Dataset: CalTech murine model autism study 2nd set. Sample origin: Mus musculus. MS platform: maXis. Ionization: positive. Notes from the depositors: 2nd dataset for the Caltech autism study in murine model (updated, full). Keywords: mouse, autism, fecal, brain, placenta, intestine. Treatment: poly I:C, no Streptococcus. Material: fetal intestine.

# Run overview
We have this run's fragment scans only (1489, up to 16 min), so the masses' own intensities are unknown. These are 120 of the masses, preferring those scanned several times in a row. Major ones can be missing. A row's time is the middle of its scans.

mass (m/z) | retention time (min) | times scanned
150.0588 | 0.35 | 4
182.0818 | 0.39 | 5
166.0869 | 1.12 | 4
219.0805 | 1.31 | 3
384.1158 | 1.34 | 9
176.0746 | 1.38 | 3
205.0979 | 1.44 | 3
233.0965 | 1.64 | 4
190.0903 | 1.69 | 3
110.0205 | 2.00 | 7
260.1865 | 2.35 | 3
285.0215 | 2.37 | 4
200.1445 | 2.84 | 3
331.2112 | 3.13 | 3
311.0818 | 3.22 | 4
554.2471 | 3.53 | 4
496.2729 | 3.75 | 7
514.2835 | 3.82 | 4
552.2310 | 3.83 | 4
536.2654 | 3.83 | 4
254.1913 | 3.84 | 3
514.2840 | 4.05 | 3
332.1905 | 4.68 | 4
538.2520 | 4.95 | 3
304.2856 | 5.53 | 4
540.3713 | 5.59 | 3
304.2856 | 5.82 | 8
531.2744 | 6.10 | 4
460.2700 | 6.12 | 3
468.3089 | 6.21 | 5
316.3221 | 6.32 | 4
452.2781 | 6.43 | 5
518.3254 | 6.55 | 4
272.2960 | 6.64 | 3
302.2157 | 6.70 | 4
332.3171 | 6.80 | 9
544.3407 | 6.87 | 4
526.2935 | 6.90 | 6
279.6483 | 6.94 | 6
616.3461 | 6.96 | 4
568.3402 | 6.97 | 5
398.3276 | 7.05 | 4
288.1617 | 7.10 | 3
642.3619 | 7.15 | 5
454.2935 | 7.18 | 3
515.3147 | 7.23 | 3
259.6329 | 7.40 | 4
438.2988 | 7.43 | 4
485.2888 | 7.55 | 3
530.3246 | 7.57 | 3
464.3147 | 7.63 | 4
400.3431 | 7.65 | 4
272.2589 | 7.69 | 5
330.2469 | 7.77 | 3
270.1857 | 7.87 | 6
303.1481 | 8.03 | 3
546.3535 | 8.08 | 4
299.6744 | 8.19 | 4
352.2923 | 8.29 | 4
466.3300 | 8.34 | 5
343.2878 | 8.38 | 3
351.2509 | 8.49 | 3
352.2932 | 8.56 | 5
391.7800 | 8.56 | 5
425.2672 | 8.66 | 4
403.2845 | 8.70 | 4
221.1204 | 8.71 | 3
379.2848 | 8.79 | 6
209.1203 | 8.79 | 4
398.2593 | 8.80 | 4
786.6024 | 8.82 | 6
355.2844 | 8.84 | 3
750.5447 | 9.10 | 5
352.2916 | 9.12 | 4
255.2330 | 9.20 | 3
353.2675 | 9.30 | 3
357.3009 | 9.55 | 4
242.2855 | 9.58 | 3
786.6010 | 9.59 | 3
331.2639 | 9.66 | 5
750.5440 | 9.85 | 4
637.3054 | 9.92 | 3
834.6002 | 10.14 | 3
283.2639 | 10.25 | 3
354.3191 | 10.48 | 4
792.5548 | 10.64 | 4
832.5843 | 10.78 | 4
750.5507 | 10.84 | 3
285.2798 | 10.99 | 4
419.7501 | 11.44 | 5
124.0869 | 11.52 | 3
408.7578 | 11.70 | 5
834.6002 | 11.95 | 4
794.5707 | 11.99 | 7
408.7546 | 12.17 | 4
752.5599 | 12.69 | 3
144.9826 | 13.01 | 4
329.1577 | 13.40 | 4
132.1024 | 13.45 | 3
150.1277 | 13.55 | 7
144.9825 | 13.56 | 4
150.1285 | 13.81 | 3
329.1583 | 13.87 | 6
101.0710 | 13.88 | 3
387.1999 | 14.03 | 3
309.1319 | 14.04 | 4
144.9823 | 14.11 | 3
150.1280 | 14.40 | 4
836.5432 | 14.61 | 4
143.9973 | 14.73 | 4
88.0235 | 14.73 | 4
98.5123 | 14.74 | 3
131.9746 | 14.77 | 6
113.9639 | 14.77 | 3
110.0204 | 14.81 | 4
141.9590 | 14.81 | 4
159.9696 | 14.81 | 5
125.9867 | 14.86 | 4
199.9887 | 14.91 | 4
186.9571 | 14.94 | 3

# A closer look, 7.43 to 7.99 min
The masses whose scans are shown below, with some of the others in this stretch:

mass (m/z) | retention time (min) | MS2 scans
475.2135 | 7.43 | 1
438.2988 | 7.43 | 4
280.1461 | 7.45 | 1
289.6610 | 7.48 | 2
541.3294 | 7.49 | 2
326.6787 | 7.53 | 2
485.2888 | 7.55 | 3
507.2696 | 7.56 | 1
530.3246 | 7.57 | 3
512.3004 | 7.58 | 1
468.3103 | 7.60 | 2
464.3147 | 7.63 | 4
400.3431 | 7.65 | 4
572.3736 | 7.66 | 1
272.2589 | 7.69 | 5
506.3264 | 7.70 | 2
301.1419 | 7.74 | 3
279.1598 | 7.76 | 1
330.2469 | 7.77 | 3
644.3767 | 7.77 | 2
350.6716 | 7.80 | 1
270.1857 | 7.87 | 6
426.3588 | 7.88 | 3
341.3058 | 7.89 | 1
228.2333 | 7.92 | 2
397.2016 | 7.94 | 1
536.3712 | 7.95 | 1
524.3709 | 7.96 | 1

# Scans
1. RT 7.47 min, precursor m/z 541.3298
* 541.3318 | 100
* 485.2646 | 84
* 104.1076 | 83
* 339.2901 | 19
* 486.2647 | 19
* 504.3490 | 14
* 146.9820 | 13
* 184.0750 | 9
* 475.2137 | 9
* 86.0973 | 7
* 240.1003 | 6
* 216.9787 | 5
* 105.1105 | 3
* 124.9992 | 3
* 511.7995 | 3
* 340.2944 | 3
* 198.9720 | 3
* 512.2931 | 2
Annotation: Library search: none. Formula: undetermined. By mass alone: 104.1076 C5H14NO+, 86.0973 C5H12N+.

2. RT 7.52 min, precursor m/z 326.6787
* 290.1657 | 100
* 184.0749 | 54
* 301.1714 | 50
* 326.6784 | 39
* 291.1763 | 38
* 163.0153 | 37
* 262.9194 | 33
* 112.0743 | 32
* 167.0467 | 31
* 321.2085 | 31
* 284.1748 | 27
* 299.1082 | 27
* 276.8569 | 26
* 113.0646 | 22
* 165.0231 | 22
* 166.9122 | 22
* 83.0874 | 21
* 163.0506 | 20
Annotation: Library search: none. Formula: undetermined.

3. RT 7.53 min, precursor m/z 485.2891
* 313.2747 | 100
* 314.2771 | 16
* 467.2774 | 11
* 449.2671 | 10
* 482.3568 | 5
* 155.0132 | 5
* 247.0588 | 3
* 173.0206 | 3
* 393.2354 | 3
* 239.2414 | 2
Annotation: LPG 16:0, C22H45O9P, [M+H]+ (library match).
Fragment ions: 173.0206: C3H10O6P+; 247.0588: C6H16O8P+; 313.2747: C19H37O3+; 449.2671: C22H42O7P+ (2 H2O lost)

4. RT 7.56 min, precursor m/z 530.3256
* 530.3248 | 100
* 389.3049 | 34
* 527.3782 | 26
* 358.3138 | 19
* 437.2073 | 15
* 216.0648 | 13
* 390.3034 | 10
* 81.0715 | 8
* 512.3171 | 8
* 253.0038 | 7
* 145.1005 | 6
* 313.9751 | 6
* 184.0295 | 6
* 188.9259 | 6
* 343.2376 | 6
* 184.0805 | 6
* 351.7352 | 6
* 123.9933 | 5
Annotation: Fragments are those of a lysophosphatidylethanolamine. Mass fits LPE 22:4, C27H48NO7P, as [M+H]+. Double-bond position and branching are not determined.
Fragment ions: 145.1005: C11H13+; 184.0295: C8H9O3P+•; 389.3049: C25H41O3+; 530.3248: C27H49NO7P+ (precursor)

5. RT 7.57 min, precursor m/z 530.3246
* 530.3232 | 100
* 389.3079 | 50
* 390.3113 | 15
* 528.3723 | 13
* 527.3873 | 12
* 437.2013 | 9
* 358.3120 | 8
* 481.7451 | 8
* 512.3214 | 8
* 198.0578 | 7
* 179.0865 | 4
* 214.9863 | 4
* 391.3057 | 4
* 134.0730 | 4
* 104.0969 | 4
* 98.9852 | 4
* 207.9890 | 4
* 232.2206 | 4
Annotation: [M+H]+ of LPE 22:4, C27H48NO7P (rule-based lipid annotation).
Fragment ions: 98.9852: H4O4P+; 179.0865: C14H11+; 358.3120: C24H40NO+; 530.3232: C27H49NO7P+ (precursor)

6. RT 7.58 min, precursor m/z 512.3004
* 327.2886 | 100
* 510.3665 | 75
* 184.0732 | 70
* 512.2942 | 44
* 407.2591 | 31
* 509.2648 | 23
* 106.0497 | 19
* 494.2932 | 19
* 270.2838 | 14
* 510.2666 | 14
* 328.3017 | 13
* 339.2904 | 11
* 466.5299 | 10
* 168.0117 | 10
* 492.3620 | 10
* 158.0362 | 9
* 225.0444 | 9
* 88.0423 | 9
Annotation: Tentative composition C23H47NO9P+. A better scan would help confirm this.

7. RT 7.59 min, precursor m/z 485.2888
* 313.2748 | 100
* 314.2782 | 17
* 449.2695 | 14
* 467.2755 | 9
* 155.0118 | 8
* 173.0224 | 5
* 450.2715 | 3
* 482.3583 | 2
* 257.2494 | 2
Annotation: Tentatively the lipid LPG 16:0 (C22H45O9P, [M+H]+). A better scan would help confirm this. Confidence 0.69.
Fragment ions: 313.2748: C19H37O3+

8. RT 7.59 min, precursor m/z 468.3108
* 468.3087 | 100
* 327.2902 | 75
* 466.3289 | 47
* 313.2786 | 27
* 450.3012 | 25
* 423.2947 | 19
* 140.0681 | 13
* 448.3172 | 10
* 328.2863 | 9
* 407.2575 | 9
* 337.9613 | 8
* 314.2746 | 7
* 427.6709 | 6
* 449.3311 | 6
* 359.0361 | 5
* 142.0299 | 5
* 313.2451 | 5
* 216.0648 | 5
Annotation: Lipid: LPE 17:0 (C22H46NO7P, [M+H]+).
Fragment ions: 327.2902: C20H39O3+; 328.2863: C19H38NO3+; 407.2575: C20H40O6P+ (C2H7NO lost); 468.3087: C22H47NO7P+ (precursor)

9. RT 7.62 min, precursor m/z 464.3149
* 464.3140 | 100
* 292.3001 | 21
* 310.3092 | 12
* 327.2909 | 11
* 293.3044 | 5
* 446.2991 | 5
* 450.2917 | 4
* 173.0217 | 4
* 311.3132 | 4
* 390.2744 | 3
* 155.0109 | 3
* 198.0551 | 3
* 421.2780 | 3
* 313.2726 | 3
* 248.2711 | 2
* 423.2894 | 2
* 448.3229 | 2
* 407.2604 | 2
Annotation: The ion is C23H47NO6P+. A better scan would help confirm this.

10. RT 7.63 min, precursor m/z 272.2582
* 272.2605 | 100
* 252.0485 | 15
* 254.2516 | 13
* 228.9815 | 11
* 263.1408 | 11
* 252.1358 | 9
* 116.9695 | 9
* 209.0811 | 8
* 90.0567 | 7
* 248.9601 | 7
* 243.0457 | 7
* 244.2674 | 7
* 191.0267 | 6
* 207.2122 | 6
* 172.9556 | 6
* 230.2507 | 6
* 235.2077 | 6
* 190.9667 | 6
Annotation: Tentative composition C16H34NO2+.

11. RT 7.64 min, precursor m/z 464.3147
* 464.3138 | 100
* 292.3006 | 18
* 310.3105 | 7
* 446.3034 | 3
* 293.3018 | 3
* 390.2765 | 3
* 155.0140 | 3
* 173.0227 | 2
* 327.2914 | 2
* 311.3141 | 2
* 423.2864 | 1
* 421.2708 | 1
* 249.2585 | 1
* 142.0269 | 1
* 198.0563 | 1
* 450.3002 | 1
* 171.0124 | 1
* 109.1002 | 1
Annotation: Tentative: LPE O-18:2 (C23H46NO6P, [M+H]+).
Fragment ions: 292.3006: C20H38N+; 310.3105: C20H40NO+; 390.2765: C20H41NO4P+ (C3H6O2 lost); 446.3034: C23H45NO5P+ (H2O lost); 464.3138: C23H47NO6P+ (precursor)

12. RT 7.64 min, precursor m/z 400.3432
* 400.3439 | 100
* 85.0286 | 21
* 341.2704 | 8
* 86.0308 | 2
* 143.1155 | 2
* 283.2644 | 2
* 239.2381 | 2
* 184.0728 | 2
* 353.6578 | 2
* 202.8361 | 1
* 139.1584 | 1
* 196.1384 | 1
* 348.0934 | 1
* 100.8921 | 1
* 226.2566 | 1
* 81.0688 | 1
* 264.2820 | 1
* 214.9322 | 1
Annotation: The ion is C23H46NO4+. Confidence 0.99.
Fragment ions: 85.0286: C4H5O2+; 239.2381: C16H31O+; 283.2644: C18H35O2+; 341.2704: C20H37O4+ (C3H9N lost); 400.3439: C23H46NO4+ (precursor)

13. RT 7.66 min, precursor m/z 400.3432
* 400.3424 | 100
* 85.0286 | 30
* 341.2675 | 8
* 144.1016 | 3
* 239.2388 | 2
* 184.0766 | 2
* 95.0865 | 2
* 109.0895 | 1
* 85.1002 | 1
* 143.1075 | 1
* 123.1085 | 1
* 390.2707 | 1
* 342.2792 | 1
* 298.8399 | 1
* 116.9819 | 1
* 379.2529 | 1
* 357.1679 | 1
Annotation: Level 3: CAR 16:0 | C23H45NO4 | [M+H]+.
Fragment ions: 85.0286: C4H5O2+; 95.0865: C7H11+; 144.1016: C7H14NO2+; 400.3424: C23H46NO4+ (precursor)

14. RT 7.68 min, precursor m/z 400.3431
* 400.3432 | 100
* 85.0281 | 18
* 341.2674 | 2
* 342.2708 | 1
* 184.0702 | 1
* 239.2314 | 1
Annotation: The ion is C23H46NO4+. Confidence 1.00. Likely class: Fatty Acyls.
Fragment ions: 85.0281: C4H5O2+; 400.3432: C23H46NO4+ (precursor)

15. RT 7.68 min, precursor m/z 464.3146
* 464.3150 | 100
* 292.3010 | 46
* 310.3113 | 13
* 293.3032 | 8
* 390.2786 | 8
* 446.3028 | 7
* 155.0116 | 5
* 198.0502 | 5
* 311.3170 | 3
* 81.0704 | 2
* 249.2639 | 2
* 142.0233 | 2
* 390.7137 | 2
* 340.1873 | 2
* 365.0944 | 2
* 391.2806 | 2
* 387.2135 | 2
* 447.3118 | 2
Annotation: Tentatively the lipid LPE O-18:2 (C23H46NO6P, [M+H]+). A better scan would help confirm this. Confidence 0.57.
Fragment ions: 81.0704: C6H9+; 155.0116: C3H8O5P+; 292.3010: C20H38N+; 310.3113: C20H40NO+; 390.2786: C20H41NO4P+ (C3H6O2 lost); 446.3028: C23H45NO5P+ (H2O lost); 464.3150: C23H47NO6P+ (precursor)

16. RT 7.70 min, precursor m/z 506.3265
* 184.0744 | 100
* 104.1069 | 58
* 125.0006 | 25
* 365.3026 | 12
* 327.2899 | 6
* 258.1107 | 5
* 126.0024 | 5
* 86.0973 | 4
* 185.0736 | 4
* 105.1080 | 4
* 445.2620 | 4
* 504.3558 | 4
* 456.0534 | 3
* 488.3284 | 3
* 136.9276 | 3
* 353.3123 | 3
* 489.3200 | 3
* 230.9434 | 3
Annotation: The ion is C25H49NO7P+. Confidence 0.99.
Fragment ions: 86.0973: C5H12N+; 104.1069: C5H14NO+; 125.0006: C2H6O4P+; 184.0744: C5H15NO4P+; 258.1107: C8H21NO6P+; 327.2899: C20H39O3+

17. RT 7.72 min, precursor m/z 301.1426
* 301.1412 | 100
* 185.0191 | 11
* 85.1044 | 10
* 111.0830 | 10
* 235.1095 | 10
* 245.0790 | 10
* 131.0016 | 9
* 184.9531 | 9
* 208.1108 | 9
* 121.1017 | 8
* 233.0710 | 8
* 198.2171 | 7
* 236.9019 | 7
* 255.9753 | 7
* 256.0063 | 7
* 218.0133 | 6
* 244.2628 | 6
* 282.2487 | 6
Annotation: Tentative composition C16H22NaO4+. Another ion of the same compound would help confirm this.

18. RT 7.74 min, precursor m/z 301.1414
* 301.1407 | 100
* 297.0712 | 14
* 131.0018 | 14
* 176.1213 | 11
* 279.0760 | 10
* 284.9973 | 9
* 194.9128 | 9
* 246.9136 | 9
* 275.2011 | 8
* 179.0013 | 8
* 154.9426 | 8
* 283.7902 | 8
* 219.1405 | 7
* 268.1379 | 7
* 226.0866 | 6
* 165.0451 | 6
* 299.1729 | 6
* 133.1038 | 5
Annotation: The ion is C16H22NaO4+. Another ion of the same compound would help confirm this.

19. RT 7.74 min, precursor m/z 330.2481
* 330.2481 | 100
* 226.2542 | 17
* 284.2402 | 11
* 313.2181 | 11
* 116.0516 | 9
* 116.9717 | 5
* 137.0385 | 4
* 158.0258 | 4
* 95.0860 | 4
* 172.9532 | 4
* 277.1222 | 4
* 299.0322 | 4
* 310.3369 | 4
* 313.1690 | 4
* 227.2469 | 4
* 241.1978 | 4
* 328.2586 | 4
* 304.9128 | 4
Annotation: Tentative composition C18H36NO2S+. A better scan would help confirm this.

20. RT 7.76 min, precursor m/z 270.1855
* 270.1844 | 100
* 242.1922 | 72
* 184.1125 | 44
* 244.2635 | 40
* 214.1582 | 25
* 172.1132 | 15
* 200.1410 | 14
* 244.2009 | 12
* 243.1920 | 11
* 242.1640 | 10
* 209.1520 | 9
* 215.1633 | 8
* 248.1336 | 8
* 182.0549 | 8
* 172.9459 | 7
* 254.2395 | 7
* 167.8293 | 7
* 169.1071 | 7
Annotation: The ion is C18H24NO+. A better scan would help confirm this.

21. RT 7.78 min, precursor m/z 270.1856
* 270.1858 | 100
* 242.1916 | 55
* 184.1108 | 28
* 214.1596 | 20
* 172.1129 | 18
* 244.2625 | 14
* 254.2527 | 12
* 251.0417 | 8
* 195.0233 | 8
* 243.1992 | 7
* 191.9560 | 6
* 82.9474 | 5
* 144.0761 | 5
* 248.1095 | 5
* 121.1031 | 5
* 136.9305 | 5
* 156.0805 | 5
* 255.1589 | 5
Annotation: Likely formula C18H23NO ([M+H]+, ion C18H24NO+). A better scan would help confirm this. Confidence 0.74.
Fragment ions: 156.0805: C11H10N+; 172.1129: C12H14N+ (C6H10O lost); 214.1596: C15H20N+ (C3H4O lost); 242.1916: C17H24N+ (CO lost); 270.1858: C18H24NO+ (precursor)
Possible structures for C18H23NO [M+H]+ (probability): CCCn1c2c(c3c(C=O)cccc31)CCC(C)(C)C2: 0.08; 6-tert-butyl-9-ethyl-3,4-dihydro-2H-carbazol-1-one, CCn1c2c(c3cc(C(C)(C)C)ccc31)CCCC2=O: 0.03; something else: 0.89

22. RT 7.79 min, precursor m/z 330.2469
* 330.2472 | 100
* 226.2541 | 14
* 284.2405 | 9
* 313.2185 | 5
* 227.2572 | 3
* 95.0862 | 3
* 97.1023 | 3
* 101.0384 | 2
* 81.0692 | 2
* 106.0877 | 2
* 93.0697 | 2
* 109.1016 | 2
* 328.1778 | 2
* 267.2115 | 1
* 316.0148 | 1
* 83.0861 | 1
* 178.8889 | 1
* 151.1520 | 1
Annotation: Tentative composition C18H36NO2S+. Confidence 0.61.
Fragment ions: 81.0692: C6H9+; 83.0861: C6H11+; 93.0697: C7H9+; 95.0862: C7H11+; 97.1023: C7H13+; 101.0384: C8H5+; 109.1016: C8H13+; 226.2541: C15H32N+; 284.2405: C17H34NS+ (CH2O2 lost); 330.2472: C18H36NO2S+ (precursor)

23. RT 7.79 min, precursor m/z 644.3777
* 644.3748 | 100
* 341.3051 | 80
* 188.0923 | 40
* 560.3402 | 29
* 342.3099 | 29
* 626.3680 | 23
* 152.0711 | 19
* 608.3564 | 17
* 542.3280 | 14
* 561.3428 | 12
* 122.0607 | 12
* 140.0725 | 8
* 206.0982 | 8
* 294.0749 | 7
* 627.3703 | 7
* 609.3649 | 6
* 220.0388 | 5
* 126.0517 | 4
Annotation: Likely formula C29H58NO12P ([M+H]+, ion C29H59NO12P+). Confidence 0.93.
Fragment ions: 122.0607: C7H8NO+; 152.0711: C8H10NO2+; 188.0923: C8H14NO4+; 294.0749: C10H17NO7P+; 341.3051: C21H41O3+; 608.3564: C29H55NO10P+ (2 H2O lost); 626.3680: C29H57NO11P+ (H2O lost); 644.3748: C29H59NO12P+ (precursor)
Possible structures for C29H58NO12P [M+H]+ (probability): CCCCCCCCCCCCCCCCCC(=O)OCC(O)COP(=O)(O)OCCNCC1(O)OCC(O)C(O)C1O: 0.18; CCCCCCCCCCCCCCCCCC(=O)OC(CO)COP(=O)(O)OCCNCC1(O)OCC(O)C(O)C1O: 0.17; something else: 0.65

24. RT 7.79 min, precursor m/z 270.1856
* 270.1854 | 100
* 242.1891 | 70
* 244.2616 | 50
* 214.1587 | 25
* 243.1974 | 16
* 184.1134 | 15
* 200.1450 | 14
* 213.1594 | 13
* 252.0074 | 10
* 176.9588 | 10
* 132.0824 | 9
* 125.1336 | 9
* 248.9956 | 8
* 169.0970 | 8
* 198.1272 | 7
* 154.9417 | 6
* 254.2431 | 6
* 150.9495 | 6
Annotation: Tentative composition C18H24NO+. A better scan would help confirm this.

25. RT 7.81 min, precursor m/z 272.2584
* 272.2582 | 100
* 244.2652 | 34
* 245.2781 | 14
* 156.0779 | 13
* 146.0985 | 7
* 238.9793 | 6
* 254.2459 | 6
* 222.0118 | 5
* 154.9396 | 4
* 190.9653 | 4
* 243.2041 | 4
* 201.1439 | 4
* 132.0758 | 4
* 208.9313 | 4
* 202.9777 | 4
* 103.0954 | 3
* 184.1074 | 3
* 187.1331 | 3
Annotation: The ion is C16H34NO2+.

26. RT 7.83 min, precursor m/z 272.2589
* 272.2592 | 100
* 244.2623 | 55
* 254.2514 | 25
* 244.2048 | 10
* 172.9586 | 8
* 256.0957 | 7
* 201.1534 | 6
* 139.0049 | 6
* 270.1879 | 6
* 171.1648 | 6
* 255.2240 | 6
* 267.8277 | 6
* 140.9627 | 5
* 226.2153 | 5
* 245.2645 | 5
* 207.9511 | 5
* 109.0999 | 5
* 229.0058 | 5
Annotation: The ion is C16H34NO2+.

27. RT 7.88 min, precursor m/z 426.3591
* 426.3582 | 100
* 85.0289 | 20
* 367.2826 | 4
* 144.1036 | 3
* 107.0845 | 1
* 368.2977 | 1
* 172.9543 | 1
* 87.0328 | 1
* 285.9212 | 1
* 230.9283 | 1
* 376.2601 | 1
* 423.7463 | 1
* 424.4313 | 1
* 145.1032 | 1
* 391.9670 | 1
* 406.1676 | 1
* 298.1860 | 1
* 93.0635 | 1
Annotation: Fragments are those of a acylcarnitine. Mass fits CAR 18:1, C25H47NO4, as [M+H]+.
Fragment ions: 85.0289: C4H5O2+; 426.3582: C25H48NO4+ (precursor)

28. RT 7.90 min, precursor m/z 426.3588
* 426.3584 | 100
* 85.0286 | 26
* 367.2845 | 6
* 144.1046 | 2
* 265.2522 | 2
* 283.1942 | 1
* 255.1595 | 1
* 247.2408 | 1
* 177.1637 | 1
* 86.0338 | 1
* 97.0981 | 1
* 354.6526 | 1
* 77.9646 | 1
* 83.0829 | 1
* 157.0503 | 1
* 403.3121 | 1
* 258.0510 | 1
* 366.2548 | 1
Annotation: The ion is C25H48NO4+. A better scan would help confirm this. Confidence 0.97.
Fragment ions: 85.0286: C4H5O2+; 177.1637: C13H21+; 255.1595: C14H23O4+; 265.2522: C18H33O+; 367.2845: C22H39O4+ (C3H9N lost); 426.3584: C25H48NO4+ (precursor)

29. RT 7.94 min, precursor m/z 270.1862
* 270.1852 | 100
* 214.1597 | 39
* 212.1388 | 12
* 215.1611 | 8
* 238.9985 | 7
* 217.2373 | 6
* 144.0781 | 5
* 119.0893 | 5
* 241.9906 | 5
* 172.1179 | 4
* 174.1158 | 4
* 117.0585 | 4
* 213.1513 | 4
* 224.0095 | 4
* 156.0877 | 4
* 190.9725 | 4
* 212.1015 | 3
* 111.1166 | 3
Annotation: The ion is C18H24NO+. A better scan would help confirm this.

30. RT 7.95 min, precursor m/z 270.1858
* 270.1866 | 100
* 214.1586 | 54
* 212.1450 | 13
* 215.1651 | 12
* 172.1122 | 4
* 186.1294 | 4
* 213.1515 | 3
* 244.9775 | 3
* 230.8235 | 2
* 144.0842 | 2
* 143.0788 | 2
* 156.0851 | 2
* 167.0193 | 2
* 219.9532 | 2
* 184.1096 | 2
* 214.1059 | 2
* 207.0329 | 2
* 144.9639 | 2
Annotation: The ion is C18H24NO+. A better scan would help confirm this. Confidence 0.95.
Fragment ions: 172.1122: C12H14N+ (C6H10O lost); 214.1586: C15H20N+ (C3H4O lost); 270.1866: C18H24NO+ (precursor)

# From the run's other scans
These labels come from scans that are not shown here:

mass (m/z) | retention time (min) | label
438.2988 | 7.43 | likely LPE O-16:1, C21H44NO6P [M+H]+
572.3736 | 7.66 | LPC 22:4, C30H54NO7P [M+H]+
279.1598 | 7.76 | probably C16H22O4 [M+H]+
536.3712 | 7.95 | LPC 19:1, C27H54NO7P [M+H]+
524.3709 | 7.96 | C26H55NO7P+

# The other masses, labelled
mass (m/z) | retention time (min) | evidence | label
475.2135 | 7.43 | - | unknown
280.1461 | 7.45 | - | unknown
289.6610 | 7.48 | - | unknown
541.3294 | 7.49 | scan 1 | unknown
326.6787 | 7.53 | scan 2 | unknown
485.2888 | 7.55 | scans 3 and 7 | putatively LPG 16:0, C22H45O9P [M+H]+
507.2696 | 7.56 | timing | probably [M+Na]+ of the molecule that gives 485.2888 (putatively LPG 16:0)
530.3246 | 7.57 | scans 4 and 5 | LPE 22:4, C27H48NO7P [M+H]+
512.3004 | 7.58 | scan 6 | tentatively C23H47NO9P+
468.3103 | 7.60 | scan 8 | LPE 17:0, C22H46NO7P [M+H]+
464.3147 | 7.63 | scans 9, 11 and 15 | tentatively LPE O-18:2 or an isomer, C23H46NO6P [M+H]+
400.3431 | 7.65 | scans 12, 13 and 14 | CAR 16:0, C23H45NO4 [M+H]+
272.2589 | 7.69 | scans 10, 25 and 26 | tentatively C16H34NO2+
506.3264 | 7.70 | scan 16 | C25H49NO7P+
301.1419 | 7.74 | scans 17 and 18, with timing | probably [M+Na]+ of the molecule that gives 279.1598 (C16H22O4)
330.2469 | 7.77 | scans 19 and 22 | tentatively C18H36NO2S+
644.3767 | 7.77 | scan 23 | probably C29H58NO12P [M+H]+
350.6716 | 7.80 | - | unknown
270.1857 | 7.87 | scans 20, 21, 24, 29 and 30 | probably C18H23NO [M+H]+
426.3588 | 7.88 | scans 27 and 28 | CAR 18:1, C25H47NO4 [M+H]+
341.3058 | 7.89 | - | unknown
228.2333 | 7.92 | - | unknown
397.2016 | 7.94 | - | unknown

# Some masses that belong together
- At 7.55 min, 2 masses probably come from one molecule, putatively LPG 16:0 (C22H45O9P): 485.2888 [M+H]+ and 507.2696 [M+Na]+.
- At 7.76 min, 2 masses probably come from one molecule, C16H22O4: 279.1598 [M+H]+ and 301.1419 [M+Na]+.